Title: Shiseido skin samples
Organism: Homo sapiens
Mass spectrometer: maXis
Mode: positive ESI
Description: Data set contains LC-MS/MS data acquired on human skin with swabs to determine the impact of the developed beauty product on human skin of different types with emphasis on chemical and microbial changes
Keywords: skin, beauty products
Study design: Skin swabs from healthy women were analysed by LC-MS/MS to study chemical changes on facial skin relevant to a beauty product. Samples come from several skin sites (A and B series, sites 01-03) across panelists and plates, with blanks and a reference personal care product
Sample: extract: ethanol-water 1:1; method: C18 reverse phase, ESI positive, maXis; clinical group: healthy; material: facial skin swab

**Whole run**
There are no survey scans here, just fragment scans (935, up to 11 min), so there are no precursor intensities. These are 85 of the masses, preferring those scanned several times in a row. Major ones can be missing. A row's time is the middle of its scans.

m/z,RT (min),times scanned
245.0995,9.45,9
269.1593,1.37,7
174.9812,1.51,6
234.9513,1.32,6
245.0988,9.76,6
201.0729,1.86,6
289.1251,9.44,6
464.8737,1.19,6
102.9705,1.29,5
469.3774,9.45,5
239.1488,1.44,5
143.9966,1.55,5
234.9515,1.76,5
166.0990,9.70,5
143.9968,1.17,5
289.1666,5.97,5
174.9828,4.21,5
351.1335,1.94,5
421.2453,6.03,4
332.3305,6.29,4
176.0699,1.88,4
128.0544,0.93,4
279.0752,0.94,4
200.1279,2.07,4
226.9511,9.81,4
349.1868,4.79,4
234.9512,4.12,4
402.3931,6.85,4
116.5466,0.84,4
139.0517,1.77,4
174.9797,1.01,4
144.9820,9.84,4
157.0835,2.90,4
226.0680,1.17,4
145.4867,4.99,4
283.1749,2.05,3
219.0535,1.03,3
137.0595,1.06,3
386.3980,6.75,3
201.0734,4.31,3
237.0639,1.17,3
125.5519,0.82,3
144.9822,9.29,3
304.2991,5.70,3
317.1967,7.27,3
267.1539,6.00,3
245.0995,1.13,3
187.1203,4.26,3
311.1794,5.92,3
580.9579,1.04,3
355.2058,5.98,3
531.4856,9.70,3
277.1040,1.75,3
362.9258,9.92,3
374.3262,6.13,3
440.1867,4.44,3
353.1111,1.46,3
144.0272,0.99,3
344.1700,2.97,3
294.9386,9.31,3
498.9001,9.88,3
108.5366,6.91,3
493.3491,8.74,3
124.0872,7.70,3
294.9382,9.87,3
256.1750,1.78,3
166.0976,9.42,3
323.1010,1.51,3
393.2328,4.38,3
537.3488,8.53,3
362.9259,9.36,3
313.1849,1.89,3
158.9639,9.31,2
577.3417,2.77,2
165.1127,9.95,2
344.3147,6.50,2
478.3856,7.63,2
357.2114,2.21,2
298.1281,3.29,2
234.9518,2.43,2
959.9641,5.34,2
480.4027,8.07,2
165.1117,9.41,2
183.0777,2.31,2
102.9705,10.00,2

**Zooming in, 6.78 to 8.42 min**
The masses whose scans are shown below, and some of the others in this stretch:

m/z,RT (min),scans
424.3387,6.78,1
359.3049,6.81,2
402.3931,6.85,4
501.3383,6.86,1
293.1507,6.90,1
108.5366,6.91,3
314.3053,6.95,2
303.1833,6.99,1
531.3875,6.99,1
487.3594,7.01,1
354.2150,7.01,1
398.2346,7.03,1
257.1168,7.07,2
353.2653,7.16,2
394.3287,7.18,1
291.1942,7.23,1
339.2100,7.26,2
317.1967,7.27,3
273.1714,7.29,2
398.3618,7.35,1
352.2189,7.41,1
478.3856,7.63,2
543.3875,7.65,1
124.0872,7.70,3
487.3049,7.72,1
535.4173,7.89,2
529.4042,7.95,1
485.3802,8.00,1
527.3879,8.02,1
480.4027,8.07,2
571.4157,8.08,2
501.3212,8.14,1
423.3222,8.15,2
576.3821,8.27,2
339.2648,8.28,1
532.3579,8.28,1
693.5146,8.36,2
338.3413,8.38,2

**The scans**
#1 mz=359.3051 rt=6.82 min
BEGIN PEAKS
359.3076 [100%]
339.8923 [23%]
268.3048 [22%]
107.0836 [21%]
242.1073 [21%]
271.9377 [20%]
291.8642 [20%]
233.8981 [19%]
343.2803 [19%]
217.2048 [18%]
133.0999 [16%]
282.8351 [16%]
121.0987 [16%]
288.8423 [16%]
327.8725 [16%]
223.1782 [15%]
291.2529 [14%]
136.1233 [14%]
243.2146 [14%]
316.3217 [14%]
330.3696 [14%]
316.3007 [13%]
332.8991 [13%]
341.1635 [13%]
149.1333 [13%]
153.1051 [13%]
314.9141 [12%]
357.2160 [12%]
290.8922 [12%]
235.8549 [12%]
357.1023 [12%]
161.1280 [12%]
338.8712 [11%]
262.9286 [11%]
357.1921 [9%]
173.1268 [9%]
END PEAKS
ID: Ion formula probably C23H39N2O+. A better scan would help confirm this. Much of the strong signal is not assigned to this ion.

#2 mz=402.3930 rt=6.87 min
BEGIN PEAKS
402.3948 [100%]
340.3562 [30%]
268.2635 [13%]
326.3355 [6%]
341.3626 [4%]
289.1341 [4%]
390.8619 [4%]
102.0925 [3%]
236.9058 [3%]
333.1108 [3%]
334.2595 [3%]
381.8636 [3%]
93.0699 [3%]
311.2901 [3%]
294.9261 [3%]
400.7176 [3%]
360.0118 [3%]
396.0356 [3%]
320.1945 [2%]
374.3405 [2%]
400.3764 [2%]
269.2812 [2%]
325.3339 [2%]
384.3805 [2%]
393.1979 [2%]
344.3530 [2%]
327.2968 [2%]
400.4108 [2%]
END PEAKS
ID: Ion formula probably C24H52NO3+.

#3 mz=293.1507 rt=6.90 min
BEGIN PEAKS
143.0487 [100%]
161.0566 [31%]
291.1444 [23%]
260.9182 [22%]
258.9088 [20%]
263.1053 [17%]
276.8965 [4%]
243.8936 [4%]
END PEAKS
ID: Ion formula probably C18H22NaO2+. Another ion of the same compound would help confirm this.
Annotated peaks: 263.1053: C16H16NaO2+ loss of C2H6; 161.0566: C8H10NaO2+

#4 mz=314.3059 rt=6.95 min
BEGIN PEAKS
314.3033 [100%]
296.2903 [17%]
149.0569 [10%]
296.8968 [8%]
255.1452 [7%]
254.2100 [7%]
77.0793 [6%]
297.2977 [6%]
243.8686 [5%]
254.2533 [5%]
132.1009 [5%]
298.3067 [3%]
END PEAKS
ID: Ion formula probably C19H40NO2+.

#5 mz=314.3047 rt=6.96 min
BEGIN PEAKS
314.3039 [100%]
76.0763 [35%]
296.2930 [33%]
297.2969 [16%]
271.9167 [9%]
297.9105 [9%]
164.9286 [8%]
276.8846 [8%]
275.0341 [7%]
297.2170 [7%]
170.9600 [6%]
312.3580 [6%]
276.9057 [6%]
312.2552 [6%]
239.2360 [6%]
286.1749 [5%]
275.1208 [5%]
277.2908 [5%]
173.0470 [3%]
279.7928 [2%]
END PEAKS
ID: [M+H]+ of C19H39NO2; a weak lead is R-Palmitoyl-(2-methyl) Ethanolamide, CCCCCCCCCCCCCCCC(=O)NCC(C)O or something close to it.

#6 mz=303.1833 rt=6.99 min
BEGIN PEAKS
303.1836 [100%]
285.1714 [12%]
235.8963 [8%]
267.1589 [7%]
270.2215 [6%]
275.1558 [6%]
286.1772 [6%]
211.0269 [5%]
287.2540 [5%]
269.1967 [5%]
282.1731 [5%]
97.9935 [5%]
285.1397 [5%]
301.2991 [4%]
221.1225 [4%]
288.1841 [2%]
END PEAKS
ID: Mass differences fit H2O to 285.1714, H2S to 269.1967.

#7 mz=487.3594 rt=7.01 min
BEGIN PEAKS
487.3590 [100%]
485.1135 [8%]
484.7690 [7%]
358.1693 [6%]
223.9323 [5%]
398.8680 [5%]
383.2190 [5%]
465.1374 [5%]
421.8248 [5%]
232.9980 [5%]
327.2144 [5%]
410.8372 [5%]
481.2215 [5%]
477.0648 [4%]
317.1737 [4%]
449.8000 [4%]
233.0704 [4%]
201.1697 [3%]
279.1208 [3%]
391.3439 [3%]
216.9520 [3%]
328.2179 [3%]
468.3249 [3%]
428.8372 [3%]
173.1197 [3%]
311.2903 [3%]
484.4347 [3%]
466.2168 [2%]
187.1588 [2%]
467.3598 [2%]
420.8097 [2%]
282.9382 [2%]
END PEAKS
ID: Ion formula probably C25H52NaO7+. Another ion of the same compound would help confirm this.

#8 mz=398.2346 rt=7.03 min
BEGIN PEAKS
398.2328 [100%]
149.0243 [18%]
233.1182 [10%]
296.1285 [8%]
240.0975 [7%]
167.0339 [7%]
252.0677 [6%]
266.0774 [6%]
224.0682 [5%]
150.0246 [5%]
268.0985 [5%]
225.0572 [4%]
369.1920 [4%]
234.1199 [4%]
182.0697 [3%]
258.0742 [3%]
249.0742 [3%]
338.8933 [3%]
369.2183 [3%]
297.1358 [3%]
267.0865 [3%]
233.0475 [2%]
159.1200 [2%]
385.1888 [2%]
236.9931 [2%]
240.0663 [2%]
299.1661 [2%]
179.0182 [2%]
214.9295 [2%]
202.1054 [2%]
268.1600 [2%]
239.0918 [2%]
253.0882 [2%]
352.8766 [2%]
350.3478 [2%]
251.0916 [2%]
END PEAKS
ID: Tentatively Diethylamino hydroxybenzoyl hexyl benzoate, CCCCCCOC(=O)c1ccccc1C(=O)c1ccc(N(CC)CC)cc1O (C24H31NO4, [M+H]+). Class: Benzene and substituted derivatives.
Annotated peaks: 398.2328: C24H32NO4+ precursor; 299.1661: C19H23O3+ loss of C5H9NO; 296.1285: C18H18NO3+; 268.0985: C16H14NO3+; 258.0742: C14H12NO4+; 253.0882: C16H13O3+; 240.0663: C14H10NO3+; 233.1182: C14H17O3+; 225.0572: C14H9O3+; 224.0682: C14H10NO2+; 202.1054: C9H16NO4+; 167.0339: C8H7O4+; 149.0243: C8H5O3+
Possible structures for C24H31NO4 [M+H]+ (probability): 0.57 Diethylamino hydroxybenzoyl hexyl benzoate, CCCCCCOC(=O)c1ccccc1C(=O)c1ccc(N(CC)CC)cc1O; 0.05 hexyl 2-[2-(diethylamino)-4-hydroxybenzoyl]benzoate, CCCCCCOC(=O)c1ccccc1C(=O)c1ccc(O)cc1N(CC)CC; 0.05 hexyl 2-[5-(diethylamino)-2-hydroxybenzoyl]benzoate, CCCCCCOC(=O)c1ccccc1C(=O)c1cc(N(CC)CC)ccc1O; 0.04 hexyl 2-[3-(diethylamino)-2-hydroxybenzoyl]benzoate, CCCCCCOC(=O)c1ccccc1C(=O)c1cccc(N(CC)CC)c1O; 0.29 none of these

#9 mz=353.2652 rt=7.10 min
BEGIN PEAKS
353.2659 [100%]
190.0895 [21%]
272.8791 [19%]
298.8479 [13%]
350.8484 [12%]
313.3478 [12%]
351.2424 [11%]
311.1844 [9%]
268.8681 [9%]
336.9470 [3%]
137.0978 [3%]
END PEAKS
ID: The ion is C19H38NaO4+. Another ion of the same compound would help confirm this.

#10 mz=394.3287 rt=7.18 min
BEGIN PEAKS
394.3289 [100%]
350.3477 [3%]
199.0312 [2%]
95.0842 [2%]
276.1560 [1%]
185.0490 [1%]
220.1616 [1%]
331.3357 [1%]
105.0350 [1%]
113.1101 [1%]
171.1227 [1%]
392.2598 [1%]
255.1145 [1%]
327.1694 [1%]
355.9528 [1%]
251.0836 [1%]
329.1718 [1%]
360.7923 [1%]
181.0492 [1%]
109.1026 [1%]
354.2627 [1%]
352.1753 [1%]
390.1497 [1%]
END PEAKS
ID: The ion is C22H45NNaO3+. Another ion of the same compound would help confirm this.

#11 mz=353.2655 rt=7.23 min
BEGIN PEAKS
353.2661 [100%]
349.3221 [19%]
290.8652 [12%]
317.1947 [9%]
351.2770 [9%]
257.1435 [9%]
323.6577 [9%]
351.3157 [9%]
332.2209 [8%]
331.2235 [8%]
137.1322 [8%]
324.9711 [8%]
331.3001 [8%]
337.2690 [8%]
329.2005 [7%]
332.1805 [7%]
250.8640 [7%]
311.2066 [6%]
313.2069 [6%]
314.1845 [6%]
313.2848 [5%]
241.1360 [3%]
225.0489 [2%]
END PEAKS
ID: The ion is C19H38NaO4+. Another ion of the same compound would help confirm this.

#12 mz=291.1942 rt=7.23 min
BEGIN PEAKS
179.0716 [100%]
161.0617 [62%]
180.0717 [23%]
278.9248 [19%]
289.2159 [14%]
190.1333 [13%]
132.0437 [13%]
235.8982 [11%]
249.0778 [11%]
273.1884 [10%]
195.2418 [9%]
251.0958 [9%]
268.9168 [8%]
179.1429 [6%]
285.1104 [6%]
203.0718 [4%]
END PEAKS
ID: Likely Octinoxate, CCCCC(CC)COC(=O)C=Cc1ccc(OC)cc1 (C18H26O3, [M+H]+). Class: Cinnamic acids and derivatives. A better scan would help confirm this.
Annotated peaks: 273.1884: C18H25O2+ loss of H2O; 179.1429: C12H19O+; 179.0716: C10H11O3+ (piece *OC(=O)C=Cc1ccc(OC)cc1); 161.0617: C10H9O2+ (piece *C(=O)C=Cc1ccc(OC)cc1)
Possible structures for C18H26O3 [M+H]+ (probability): 0.72 Octinoxate, CCCCC(CC)COC(=O)C=Cc1ccc(OC)cc1; 0.06 octyl 3-(4-methoxyphenyl)prop-2-enoate, CCCCCCCCOC(=O)C=Cc1ccc(OC)cc1; 0.03 octan-2-yl (E)-3-(4-methoxyphenyl)prop-2-enoate, CCCCCCC(C)OC(=O)C=Cc1ccc(OC)cc1; 0.19 none of these

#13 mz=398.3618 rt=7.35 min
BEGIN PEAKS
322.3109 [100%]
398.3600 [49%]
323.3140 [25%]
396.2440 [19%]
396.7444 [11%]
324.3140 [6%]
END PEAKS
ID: The ion is C24H48NO3+. A better scan would help confirm this.
Annotated peaks: 398.3600: C24H48NO3+ precursor; 322.3109: C21H40NO+ loss of C3H8O2

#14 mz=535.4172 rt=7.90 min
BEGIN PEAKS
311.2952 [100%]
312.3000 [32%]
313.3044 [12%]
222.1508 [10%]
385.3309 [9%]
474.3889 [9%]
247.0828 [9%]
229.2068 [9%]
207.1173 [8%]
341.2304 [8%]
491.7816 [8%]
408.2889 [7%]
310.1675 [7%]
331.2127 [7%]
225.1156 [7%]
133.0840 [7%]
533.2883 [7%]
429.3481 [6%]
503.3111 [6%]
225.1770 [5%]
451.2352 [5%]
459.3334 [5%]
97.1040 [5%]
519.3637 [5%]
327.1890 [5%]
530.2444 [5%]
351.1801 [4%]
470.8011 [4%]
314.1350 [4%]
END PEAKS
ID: Likely formula C29H58O8 ([M+H]+, ion C29H59O8+). Class: Glycerolipids. A better scan would help confirm this.
Annotated peaks: 385.3309: C23H45O4+; 311.2952: C20H39O2+; 207.1173: C16H15+

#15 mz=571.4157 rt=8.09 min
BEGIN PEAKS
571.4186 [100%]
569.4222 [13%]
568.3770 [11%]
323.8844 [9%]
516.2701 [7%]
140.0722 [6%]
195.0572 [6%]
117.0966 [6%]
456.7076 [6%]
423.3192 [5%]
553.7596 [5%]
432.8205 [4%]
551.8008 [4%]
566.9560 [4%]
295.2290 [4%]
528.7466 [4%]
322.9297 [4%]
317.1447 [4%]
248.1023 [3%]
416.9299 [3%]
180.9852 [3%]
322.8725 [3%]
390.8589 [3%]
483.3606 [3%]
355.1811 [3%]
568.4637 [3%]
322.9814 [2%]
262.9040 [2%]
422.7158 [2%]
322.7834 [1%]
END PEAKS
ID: Ion formula probably C30H60NaO8+. Another ion of the same compound would help confirm this.

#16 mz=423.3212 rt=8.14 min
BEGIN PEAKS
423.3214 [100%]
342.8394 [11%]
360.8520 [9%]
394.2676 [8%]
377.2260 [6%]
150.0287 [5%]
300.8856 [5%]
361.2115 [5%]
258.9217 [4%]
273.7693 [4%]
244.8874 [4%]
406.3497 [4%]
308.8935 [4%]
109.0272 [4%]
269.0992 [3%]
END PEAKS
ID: Ion formula probably C27H44NaO2+. Another ion of the same compound would help confirm this.

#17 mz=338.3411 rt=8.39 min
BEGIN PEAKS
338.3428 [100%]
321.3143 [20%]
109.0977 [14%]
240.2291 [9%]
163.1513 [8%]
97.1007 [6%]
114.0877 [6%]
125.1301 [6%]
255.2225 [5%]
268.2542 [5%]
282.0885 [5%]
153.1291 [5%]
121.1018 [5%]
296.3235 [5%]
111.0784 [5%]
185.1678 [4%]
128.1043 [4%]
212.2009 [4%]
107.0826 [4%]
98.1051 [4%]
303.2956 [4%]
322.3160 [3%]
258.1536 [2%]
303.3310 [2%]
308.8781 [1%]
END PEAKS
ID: Likely formula C22H43NO ([M+H]+, ion C22H44NO+).

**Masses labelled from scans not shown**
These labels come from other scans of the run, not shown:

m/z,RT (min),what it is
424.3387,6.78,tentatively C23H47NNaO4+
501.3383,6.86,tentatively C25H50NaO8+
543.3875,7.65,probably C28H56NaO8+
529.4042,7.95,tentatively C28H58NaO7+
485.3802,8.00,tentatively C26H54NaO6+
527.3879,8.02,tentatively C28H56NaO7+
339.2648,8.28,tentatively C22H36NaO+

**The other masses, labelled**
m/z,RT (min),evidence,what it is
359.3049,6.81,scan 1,tentatively C23H39N2O+ (the spectrum may be mixed)
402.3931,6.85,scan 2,tentatively C24H52NO3+
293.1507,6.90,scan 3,tentatively C18H22NaO2+
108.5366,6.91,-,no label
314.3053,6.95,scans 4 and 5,"tentatively R-Palmitoyl-(2-methyl) Ethanolamide or an isomer, C19H39NO2 [M+H]+"
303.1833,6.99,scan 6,no label
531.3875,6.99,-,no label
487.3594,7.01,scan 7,tentatively C25H52NaO7+
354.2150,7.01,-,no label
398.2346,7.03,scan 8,"tentatively Diethylamino hydroxybenzoyl hexyl benzoate, C24H31NO4 [M+H]+"
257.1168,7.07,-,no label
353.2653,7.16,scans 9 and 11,probably C19H38NaO4+
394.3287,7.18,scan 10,probably C22H45NNaO3+
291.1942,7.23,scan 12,"likely Octinoxate, C18H26O3 [M+H]+, usually a lab contaminant"
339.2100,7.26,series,"likely an ethoxylated polymer, in a series with steps of C2H4O"
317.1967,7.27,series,"likely an ethoxylated polymer, in a series with steps of C2H4O"
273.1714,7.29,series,"likely an ethoxylated polymer, in a series with steps of C2H4O"
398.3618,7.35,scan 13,probably C24H48NO3+
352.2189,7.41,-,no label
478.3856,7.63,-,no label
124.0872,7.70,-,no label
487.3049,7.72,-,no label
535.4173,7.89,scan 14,probably C29H58O8 [M+H]+
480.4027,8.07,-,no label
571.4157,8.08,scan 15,tentatively C30H60NaO8+
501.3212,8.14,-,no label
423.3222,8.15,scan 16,tentatively C27H44NaO2+
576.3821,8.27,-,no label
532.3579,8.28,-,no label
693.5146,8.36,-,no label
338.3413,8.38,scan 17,probably C22H43NO [M+H]+